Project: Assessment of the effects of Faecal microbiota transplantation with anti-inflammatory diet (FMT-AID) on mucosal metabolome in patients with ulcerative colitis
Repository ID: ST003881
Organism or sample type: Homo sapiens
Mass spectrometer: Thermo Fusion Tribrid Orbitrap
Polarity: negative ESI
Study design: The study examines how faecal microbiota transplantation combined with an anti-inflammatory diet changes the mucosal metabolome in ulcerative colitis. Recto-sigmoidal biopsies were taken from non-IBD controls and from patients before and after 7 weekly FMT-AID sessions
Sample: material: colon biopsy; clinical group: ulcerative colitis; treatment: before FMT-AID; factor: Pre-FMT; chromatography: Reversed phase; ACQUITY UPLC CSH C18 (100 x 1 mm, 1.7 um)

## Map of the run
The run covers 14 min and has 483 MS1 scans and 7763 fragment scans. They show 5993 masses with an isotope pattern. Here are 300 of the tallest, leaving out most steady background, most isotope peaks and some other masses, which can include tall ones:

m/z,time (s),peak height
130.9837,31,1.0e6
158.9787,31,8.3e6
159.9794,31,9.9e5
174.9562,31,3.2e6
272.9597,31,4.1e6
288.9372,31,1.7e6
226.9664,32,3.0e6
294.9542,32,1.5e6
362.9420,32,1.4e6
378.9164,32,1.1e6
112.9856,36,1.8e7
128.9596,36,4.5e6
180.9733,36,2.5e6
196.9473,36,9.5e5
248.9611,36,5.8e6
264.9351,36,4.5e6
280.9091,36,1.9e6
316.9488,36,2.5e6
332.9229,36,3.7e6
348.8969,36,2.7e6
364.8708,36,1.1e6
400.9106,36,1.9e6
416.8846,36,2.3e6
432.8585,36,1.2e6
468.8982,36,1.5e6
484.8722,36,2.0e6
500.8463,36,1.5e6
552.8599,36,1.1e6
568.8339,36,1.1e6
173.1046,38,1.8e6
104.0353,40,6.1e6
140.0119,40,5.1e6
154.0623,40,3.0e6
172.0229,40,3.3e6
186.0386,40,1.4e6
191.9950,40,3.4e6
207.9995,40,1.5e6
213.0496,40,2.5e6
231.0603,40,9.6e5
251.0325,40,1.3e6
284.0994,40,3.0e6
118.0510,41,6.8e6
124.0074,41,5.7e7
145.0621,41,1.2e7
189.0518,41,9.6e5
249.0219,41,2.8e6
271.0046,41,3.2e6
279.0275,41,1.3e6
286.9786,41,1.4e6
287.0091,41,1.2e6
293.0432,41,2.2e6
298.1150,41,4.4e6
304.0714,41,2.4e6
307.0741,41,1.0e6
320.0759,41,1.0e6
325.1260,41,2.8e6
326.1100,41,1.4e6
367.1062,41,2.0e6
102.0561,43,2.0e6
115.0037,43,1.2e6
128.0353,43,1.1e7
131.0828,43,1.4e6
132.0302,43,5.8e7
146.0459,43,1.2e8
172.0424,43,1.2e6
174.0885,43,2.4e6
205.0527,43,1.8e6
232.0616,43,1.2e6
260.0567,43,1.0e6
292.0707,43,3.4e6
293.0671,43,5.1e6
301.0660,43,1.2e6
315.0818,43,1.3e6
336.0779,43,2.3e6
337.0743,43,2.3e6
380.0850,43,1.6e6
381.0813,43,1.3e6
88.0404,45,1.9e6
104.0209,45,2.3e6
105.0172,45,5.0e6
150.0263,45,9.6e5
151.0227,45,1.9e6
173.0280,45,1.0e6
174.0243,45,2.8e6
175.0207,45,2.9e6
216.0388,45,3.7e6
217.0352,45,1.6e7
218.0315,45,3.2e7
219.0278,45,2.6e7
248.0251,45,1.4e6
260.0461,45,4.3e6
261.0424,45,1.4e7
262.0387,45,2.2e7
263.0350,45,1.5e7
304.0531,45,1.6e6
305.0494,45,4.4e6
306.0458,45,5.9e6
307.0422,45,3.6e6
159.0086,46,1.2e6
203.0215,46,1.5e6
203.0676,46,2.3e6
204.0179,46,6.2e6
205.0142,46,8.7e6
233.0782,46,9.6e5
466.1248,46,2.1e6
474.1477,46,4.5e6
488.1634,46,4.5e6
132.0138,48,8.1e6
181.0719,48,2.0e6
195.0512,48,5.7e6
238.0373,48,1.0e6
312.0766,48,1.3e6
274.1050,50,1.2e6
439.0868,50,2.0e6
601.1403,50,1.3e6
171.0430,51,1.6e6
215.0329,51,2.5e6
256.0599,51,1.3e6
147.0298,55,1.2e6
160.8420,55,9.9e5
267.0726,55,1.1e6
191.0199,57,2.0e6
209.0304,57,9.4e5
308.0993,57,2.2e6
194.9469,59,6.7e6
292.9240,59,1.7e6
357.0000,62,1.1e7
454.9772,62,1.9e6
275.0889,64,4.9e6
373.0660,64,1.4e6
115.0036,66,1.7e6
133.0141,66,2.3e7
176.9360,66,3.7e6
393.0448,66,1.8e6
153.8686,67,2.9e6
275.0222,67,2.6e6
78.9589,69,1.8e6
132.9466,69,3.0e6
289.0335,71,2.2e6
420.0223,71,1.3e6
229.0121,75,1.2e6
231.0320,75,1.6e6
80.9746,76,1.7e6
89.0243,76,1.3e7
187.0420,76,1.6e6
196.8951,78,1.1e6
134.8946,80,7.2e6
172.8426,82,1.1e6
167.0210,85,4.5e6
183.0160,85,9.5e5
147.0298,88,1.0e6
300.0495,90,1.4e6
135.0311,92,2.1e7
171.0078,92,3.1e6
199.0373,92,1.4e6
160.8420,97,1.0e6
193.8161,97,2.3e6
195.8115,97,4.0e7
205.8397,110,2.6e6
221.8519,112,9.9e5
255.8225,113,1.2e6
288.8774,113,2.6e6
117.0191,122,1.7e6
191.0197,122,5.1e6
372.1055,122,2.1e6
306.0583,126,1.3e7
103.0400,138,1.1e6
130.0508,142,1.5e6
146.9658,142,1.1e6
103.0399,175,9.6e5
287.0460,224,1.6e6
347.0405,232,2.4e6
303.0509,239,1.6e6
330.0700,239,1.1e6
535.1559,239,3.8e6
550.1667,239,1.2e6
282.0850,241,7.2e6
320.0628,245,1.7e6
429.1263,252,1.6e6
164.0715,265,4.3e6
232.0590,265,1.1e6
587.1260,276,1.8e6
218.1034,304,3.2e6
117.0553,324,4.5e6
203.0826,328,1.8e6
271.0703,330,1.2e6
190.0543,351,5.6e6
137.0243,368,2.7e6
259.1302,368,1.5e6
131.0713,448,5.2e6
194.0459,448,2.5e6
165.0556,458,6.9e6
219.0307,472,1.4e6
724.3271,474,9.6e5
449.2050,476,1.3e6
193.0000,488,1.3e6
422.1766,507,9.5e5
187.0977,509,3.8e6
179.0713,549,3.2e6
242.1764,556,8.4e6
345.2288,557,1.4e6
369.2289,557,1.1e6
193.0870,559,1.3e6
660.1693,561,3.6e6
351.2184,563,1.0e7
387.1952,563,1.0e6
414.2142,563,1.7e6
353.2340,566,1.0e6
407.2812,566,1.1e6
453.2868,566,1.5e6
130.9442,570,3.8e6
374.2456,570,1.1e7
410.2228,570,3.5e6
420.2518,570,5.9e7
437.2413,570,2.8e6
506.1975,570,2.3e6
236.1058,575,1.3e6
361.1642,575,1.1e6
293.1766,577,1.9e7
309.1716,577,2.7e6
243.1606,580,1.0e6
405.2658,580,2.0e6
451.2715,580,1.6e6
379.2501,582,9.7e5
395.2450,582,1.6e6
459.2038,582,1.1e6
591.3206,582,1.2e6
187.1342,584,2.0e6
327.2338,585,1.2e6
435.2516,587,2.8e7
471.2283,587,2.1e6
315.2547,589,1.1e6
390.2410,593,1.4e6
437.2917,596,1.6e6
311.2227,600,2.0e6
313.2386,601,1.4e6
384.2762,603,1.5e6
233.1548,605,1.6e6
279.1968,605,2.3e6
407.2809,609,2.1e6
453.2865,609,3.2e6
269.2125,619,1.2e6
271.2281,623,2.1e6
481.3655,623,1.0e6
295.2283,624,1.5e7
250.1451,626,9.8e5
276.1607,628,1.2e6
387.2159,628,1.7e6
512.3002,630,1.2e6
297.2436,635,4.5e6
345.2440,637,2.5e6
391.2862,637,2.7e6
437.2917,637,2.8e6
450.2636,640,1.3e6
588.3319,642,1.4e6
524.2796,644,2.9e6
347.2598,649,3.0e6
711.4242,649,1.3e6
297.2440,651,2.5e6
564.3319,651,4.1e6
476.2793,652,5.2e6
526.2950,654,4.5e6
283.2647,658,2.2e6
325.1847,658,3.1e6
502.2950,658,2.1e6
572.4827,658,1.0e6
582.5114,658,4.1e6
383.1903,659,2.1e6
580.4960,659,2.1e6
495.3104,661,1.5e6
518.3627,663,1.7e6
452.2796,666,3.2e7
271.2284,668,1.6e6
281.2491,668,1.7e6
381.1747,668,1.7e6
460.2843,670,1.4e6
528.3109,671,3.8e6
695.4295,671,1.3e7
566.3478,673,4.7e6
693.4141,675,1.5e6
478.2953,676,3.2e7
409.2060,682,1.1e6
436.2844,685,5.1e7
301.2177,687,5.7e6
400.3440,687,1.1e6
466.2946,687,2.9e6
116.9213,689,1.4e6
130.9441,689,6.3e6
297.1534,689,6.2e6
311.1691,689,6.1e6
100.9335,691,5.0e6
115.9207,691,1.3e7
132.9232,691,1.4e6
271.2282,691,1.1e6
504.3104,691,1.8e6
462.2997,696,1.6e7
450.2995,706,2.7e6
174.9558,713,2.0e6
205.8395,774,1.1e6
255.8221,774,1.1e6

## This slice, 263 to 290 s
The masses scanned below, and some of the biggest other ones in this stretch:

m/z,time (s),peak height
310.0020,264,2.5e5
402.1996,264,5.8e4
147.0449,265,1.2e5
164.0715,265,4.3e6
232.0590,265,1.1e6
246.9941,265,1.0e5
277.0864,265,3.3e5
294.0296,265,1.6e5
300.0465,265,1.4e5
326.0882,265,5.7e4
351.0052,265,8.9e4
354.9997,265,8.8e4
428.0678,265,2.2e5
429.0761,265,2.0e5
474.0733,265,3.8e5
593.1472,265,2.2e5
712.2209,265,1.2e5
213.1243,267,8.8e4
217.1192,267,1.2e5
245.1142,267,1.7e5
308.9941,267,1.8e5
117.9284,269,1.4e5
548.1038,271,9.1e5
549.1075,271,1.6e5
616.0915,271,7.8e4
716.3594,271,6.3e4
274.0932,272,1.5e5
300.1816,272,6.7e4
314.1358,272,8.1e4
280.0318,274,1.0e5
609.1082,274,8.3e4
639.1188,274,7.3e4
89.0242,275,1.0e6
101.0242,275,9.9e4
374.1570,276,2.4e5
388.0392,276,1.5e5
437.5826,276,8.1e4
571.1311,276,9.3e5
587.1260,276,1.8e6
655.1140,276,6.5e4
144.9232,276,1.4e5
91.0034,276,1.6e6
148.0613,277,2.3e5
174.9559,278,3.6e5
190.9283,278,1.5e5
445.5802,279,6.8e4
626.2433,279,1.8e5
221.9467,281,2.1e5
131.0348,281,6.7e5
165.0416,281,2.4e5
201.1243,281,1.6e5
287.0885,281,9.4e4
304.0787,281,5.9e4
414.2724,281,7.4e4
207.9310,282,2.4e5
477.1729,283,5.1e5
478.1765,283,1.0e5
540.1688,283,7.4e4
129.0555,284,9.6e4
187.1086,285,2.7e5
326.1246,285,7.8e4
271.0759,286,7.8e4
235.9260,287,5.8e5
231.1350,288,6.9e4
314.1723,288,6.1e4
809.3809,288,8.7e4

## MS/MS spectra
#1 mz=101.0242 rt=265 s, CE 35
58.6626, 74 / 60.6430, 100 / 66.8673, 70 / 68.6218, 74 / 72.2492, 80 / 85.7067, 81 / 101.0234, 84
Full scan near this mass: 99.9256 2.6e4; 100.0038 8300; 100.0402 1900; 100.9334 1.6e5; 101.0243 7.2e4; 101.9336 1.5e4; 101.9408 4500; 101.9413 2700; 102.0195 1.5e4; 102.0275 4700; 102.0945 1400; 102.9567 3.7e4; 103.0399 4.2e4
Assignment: Ion formula probably C4H5O3-. Possibly formed in the source. Some main peaks are unassigned, so the spectrum may be mixed. The spectrum may be mixed.

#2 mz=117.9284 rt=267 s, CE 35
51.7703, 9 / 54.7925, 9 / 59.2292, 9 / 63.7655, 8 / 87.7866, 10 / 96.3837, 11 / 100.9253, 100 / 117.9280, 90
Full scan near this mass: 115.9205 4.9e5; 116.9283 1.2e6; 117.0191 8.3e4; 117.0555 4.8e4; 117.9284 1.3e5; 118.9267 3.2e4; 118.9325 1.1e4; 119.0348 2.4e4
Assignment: Reads as inorganic or metal-containing ion. A better scan would help confirm this.

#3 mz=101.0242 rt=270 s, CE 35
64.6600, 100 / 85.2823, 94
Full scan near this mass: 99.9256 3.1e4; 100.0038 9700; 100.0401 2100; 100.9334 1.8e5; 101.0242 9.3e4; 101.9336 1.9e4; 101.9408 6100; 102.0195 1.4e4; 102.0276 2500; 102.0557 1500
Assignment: Ion formula probably C4H5O3-. A better scan would help confirm this. Some main peaks are unassigned, so the spectrum may be mixed. The spectrum may be mixed.

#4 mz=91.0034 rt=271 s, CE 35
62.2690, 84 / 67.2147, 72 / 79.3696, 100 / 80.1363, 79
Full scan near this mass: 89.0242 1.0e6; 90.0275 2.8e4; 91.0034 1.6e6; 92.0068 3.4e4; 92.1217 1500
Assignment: Reads as inorganic or metal-containing ion. A better scan would help confirm this.

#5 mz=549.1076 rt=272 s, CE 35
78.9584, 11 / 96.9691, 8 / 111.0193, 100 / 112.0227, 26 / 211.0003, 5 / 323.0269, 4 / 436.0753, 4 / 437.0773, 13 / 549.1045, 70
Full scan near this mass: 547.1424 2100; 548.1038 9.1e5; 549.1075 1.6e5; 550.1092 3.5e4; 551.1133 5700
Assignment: Ion formula probably C18H23N5O13P-. The selected precursor is its M+1 isotope peak.

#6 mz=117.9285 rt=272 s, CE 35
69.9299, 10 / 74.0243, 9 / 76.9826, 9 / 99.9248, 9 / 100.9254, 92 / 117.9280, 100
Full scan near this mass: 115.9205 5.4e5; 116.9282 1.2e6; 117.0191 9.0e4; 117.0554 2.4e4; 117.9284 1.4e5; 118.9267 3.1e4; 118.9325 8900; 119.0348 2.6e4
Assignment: Reads as inorganic or metal-containing ion. A better scan would help confirm this.

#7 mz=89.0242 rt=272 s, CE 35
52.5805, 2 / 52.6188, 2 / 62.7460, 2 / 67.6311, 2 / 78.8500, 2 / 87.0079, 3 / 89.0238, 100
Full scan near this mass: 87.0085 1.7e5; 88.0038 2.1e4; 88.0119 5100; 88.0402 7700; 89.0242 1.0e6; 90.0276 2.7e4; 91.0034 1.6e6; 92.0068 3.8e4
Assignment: Composition C3H5O3-; not identified further. A better scan would help confirm this.

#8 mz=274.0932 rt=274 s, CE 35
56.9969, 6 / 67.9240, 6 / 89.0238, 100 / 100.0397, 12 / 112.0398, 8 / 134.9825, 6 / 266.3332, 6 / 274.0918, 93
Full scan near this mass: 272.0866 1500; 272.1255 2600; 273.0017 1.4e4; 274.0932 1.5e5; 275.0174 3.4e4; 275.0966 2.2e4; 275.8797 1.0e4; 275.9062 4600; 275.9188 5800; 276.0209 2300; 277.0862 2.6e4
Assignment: Likely formula C11H17NO7 ([M-H]-, ion C11H16NO7-).
Possible structures for C11H17NO7 [M-H]- (probability):
- CC(O)=NC1C2OCC(O2)C(O)C1OC(C)C(=O)O, p=0.43
- CC(=O)NC1C2COC(O2)C(O)C1OC(C)C(=O)O, p=0.06
- not listed, p=0.51

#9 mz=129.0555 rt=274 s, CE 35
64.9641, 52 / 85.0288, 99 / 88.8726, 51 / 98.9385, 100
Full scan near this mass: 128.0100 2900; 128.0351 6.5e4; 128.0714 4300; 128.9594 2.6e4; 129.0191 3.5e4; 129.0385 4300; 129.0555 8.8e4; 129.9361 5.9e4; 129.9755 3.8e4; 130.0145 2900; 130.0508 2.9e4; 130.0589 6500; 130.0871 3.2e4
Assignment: Composition C6H9O3-; not identified further. A better scan would help confirm this. Some main peaks are unassigned, so the spectrum may be mixed.

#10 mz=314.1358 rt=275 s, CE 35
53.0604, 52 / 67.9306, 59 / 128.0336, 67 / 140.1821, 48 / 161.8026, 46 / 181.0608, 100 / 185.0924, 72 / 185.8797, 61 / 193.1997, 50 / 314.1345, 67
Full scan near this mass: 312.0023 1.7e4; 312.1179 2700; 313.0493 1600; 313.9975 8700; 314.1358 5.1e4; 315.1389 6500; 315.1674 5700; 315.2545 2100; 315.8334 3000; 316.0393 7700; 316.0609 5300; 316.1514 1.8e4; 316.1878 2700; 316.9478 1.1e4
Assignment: Neutral losses: C5H7NO3 to 185.0924. Likely formula C13H21N3O6 ([M-H]-, ion C13H20N3O6-).

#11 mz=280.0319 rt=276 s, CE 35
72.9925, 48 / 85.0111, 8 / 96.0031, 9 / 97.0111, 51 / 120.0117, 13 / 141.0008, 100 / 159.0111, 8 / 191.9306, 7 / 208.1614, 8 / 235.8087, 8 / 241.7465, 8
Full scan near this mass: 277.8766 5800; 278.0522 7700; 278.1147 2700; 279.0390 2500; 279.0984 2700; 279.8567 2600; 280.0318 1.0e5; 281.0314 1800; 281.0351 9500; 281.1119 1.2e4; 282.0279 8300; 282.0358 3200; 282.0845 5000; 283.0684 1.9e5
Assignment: Candidate ion formulas, none certain: C9H14NO5S2- 0.23. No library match.

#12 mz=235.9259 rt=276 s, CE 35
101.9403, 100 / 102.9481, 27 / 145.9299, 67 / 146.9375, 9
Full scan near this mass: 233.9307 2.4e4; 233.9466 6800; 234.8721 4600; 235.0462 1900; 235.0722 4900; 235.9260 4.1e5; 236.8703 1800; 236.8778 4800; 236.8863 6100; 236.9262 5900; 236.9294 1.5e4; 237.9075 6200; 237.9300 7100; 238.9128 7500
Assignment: Reads as inorganic or metal-containing ion.

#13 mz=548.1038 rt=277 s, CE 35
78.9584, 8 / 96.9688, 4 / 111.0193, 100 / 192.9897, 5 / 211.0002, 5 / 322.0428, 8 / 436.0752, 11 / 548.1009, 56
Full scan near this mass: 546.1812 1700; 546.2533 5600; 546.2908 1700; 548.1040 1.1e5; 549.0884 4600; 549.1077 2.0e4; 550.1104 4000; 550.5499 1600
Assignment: [M-H]- of C18H24N5O13P; a weak lead is Nc1ccn(C2OC(COP(=O)(O)OC3C(CO)OC(n4ccc(=O)[nH]c4=O)C3O)C(O)C2O)c(=O)n1 or something close to it. Class: Pyrimidine nucleotides.
Possible structures for C18H24N5O13P [M-H]- (probability):
- Nc1ccn(C2OC(COP(=O)(O)OC3C(CO)OC(n4ccc(=O)[nH]c4=O)C3O)C(O)C2O)c(=O)n1, p=0.34
- Nc1ccn(C2OC(CO)C(OP(=O)(O)OCC3OC(n4ccc(=O)[nH]c4=O)C(O)C3O)C2O)c(=O)n1, p=0.34
- Nc1ccn(C2OC(COP(=O)(O)OC3C(O)C(CO)OC3n3ccc(=O)[nH]c3=O)C(O)C2O)c(=O)n1, p=0.03
- not listed, p=0.29

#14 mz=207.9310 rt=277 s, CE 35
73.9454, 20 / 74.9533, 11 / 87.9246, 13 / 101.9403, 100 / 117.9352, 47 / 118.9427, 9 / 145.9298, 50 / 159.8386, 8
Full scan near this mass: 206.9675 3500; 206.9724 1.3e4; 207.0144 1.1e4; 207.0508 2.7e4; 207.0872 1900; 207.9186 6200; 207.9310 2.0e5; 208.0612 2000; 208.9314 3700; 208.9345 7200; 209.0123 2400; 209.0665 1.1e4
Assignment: Reads as inorganic or metal-containing ion.

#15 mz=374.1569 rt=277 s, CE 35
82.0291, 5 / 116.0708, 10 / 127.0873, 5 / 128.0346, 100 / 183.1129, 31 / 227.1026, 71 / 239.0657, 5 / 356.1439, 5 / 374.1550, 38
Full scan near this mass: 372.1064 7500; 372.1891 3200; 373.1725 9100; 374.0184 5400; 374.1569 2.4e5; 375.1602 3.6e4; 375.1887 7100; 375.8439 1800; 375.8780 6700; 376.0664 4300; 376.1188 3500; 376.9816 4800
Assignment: Likely formula C15H25N3O8 ([M-H]-, ion C15H24N3O8-). Class: Carboxylic acids and derivatives.

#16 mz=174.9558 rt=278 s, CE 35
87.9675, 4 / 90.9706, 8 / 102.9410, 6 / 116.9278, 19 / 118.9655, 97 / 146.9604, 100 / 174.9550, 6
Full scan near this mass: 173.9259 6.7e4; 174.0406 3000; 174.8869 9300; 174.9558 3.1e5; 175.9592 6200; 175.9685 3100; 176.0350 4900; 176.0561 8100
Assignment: Probably not a sample metabolite as such: calcium adduct ion, CaC3H3O6-.

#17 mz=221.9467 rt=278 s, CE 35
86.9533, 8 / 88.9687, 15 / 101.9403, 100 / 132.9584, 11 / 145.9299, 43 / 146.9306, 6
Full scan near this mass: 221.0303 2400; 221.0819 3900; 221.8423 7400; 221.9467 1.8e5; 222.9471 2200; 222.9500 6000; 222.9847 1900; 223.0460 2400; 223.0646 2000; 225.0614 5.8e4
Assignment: Reads as inorganic or metal-containing ion.

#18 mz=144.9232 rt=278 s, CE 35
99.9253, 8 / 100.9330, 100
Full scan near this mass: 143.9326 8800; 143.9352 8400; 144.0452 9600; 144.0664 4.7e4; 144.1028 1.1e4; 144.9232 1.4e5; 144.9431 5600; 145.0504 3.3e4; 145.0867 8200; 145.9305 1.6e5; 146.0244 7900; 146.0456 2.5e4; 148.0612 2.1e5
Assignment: Reads as inorganic or metal-containing ion.

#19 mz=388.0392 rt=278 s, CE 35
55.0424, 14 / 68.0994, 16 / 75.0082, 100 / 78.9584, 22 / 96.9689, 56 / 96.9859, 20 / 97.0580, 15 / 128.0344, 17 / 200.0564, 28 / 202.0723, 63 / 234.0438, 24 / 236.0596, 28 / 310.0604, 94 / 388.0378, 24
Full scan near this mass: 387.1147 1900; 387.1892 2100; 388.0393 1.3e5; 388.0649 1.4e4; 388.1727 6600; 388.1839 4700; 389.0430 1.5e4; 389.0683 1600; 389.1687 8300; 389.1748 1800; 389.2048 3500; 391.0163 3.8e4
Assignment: No confident formula. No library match.

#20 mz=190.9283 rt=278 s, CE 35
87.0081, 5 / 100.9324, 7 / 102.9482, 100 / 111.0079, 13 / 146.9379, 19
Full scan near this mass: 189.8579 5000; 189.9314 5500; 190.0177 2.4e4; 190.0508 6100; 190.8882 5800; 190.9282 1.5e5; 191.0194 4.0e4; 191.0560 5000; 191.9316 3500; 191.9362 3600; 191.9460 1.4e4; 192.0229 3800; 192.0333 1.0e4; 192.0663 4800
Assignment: Reads as inorganic or metal-containing ion.

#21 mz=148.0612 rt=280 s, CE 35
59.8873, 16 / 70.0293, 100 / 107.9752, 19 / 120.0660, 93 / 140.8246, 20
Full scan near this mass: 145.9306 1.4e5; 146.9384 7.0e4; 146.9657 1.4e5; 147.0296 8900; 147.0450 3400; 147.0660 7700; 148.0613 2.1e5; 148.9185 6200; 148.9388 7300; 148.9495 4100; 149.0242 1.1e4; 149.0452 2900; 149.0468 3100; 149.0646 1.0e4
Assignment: Neutral losses: CO to 120.0660. Composition C5H10NO4-; not identified further. A better scan would help confirm this.

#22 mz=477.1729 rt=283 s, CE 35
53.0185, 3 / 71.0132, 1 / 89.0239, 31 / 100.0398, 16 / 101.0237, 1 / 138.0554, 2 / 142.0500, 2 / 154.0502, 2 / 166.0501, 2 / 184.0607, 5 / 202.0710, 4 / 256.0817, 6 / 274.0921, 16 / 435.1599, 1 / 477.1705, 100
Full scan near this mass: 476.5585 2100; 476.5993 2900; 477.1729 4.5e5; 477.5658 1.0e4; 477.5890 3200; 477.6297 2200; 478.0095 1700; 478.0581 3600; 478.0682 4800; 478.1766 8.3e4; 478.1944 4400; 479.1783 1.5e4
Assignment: Neutral losses: C8H13NO5 to 274.0921. Tentatively (NAG)(anNAM)-None, CC(=O)NC1C(OC2C3COC(O3)C(NC(C)=O)C2OC(C)C(=O)O)OC(CO)C(O)C1O (C19H30N2O12, [M-H]-).
Possible structures for C19H30N2O12 [M-H]- (probability):
- (NAG)(anNAM)-None, CC(=O)NC1C(OC2C3COC(O3)C(NC(C)=O)C2OC(C)C(=O)O)OC(CO)C(O)C1O, p=0.64
- not listed, p=0.36

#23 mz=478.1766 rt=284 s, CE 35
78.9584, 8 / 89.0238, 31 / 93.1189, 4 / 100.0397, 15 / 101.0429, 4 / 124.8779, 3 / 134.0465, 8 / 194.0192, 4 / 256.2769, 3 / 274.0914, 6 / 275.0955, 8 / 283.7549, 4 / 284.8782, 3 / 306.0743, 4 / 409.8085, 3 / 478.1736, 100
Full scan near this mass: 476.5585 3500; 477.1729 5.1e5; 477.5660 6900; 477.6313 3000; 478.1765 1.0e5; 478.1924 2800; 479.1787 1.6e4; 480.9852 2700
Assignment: Neutral losses: C8H13NO5 to 275.0955. Composition C19H29N2O12-; not identified further. The selected precursor is its M+1 isotope peak.

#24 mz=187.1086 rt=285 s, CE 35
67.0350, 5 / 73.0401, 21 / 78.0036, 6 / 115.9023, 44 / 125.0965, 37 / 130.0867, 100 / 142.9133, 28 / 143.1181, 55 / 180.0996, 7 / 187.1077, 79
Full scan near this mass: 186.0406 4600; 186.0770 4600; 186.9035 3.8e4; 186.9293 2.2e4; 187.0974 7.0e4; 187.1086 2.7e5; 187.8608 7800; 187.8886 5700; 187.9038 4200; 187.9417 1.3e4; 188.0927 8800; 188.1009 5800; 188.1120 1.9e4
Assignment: Fragments: 143.1181 C7H15N2O-, 130.0867 C6H12NO2-, 73.0401 C2H5N2O-. Likely formula C8H16N2O3 ([M-H]-, ion C8H15N2O3-). Class: Carboxylic acids and derivatives.
Possible structures for C8H16N2O3 [M-H]- (probability):
- Gly-Leu, CC(C)CC(NC(=O)CN)C(=O)O, p=0.38
- Gly-Ile, CCC(C)C(NC(=O)CN)C(=O)O, p=0.06
- not listed, p=0.56

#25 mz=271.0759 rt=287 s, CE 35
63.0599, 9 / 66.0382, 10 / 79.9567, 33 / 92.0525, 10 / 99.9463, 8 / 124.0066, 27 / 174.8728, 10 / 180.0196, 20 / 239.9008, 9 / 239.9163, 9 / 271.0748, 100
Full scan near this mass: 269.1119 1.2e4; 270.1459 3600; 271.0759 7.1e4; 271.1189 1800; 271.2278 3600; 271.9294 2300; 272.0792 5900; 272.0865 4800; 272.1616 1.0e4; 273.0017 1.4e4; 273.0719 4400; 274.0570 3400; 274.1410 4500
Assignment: Ion formula probably C11H15N2O4S-. This ion alone may not settle the call.

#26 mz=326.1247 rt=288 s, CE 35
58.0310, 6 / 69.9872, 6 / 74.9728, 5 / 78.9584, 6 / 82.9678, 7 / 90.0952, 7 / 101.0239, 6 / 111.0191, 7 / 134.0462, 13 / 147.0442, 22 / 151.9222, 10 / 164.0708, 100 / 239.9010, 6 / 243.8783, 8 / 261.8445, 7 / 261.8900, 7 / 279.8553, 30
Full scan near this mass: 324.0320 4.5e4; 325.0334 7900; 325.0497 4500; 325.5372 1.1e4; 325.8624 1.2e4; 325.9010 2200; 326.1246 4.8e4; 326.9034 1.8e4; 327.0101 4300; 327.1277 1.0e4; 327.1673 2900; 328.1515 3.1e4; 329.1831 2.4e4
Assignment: Neutral losses: C6H10O5 to 164.0708. Ion formula probably C15H20NO7-.
Possible structures for C15H21NO7 [M-H]- (probability):
- O=c1cc2c(c(OC3OC(CO)C(O)C(O)C3O)[nH]1)CCCC2, p=0.04
- O=c1cc(OC2OC(CO)C(O)C(O)C2O)[nH]c2c1CCCC2, p=0.03
- O=c1[nH]c(OC2OC(CO)C(O)C(O)C2O)cc2c1CCCC2, p=0.03
- not listed, p=0.90

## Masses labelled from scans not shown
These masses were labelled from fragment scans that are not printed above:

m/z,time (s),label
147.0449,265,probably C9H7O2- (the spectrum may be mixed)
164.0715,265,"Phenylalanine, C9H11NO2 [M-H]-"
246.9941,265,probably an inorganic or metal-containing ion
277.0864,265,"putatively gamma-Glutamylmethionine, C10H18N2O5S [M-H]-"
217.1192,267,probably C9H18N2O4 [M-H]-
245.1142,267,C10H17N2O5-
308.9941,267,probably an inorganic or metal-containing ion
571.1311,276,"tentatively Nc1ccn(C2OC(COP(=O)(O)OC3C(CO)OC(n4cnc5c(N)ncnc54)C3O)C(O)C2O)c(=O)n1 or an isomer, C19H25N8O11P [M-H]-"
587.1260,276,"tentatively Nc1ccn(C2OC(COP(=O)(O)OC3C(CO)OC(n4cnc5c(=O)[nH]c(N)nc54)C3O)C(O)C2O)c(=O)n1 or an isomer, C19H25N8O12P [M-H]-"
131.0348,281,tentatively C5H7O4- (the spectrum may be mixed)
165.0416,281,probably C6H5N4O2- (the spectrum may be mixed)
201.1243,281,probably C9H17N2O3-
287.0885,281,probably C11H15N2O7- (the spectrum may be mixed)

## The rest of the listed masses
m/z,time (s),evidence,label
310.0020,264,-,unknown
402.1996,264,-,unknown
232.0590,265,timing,probably [M-H+HCOONa]- of the molecule that gives 164.0715 (Phenylalanine)
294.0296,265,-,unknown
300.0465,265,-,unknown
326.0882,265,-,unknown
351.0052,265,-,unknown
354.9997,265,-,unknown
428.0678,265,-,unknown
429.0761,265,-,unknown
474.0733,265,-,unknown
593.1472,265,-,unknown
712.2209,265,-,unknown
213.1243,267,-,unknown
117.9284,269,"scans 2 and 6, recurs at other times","probably an inorganic or metal-containing ion (perhaps background, or a peak's tail)"
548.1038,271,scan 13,"tentatively Nc1ccn(C2OC(COP(=O)(O)OC3C(CO)OC(n4ccc(=O)[nH]c4=O)C3O)C(O)C2O)c(=O)n1 or an isomer, C18H24N5O13P [M-H]-"
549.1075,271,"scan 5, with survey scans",probably an isotope peak of 548.1038
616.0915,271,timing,probably [M-H+HCOONa]- of the molecule that gives 548.1038 (C18H24N5O13P)
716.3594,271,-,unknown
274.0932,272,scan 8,probably C11H17NO7 [M-H]-
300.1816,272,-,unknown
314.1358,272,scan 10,probably C13H21N3O6 [M-H]-
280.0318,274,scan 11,unknown
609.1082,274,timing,probably [M+Na-2H]- of the molecule that gives 587.1260 (C19H25N8O12P)
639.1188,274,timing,probably [M-H+HCOONa]- of the molecule that gives 571.1311 (C19H25N8O11P)
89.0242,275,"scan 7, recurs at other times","probably C3H5O3- (perhaps background, or a peak's tail)"
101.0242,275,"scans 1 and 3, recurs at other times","tentatively C4H5O3- (the spectrum may be mixed) (perhaps background, or a peak's tail)"
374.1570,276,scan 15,probably C15H25N3O8 [M-H]-
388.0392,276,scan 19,unknown
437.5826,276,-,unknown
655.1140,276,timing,probably [M-H+HCOONa]- of the molecule that gives 587.1260 (C19H25N8O12P)
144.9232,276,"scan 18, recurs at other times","probably an inorganic or metal-containing ion (perhaps background, or a peak's tail)"
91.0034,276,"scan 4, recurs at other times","probably an inorganic or metal-containing ion (perhaps background, or a peak's tail)"
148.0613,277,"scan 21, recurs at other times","probably C5H10NO4- (perhaps background, or a peak's tail)"
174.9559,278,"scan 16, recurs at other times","probably a calcium adduct ion (perhaps background, or a peak's tail)"
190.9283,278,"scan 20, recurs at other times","probably an inorganic or metal-containing ion (perhaps background, or a peak's tail)"
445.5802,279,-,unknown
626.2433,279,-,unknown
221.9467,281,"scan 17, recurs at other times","probably an inorganic or metal-containing ion (perhaps background, or a peak's tail)"
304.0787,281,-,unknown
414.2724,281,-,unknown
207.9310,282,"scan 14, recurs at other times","probably an inorganic or metal-containing ion (perhaps background, or a peak's tail)"
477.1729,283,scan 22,"tentatively (NAG)(anNAM)-None, C19H30N2O12 [M-H]-"
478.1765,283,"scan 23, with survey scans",probably an isotope peak of 477.1729
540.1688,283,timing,probably [M+NO3]- of the molecule that gives 477.1729 (tentatively (NAG)(anNAM)-None)
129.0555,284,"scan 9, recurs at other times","probably C6H9O3- (the spectrum may be mixed) (perhaps background, or a peak's tail)"
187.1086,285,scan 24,probably C8H16N2O3 [M-H]-
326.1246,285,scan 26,tentatively C15H20NO7-
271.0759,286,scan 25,tentatively C11H15N2O4S-
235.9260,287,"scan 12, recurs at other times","probably an inorganic or metal-containing ion (perhaps background, or a peak's tail)"
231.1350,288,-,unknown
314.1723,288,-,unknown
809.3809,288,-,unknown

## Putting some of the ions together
- At 265 s, 2 masses probably come from one molecule, Phenylalanine (C9H11NO2): 164.0715 [M-H]- and 232.0590 [M-H+HCOONa]-.
- At 271 s, 2 masses probably come from one molecule, tentatively Nc1ccn(C2OC(COP(=O)(O)OC3C(CO)OC(n4ccc(=O)[nH]c4=O)C3O)C(O)C2O)c(=O)n1 or an isomer (C18H24N5O13P): 548.1038 [M-H]- and 616.0915 [M-H+HCOONa]-.
- At 276 s, 3 masses probably come from one molecule, tentatively Nc1ccn(C2OC(COP(=O)(O)OC3C(CO)OC(n4cnc5c(=O)[nH]c(N)nc54)C3O)C(O)C2O)c(=O)n1 or an isomer (C19H25N8O12P): 587.1260 [M-H]-, 609.1082 [M+Na-2H]- and 655.1140 [M-H+HCOONa]-.
- At 276 s, 2 masses probably come from one molecule, tentatively Nc1ccn(C2OC(COP(=O)(O)OC3C(CO)OC(n4cnc5c(N)ncnc54)C3O)C(O)C2O)c(=O)n1 or an isomer (C19H25N8O11P): 571.1311 [M-H]- and 639.1188 [M-H+HCOONa]-.
- At 283 s, 2 masses probably come from one molecule, tentatively (NAG)(anNAM)-None (C19H30N2O12): 477.1729 [M-H]- and 540.1688 [M+NO3]-.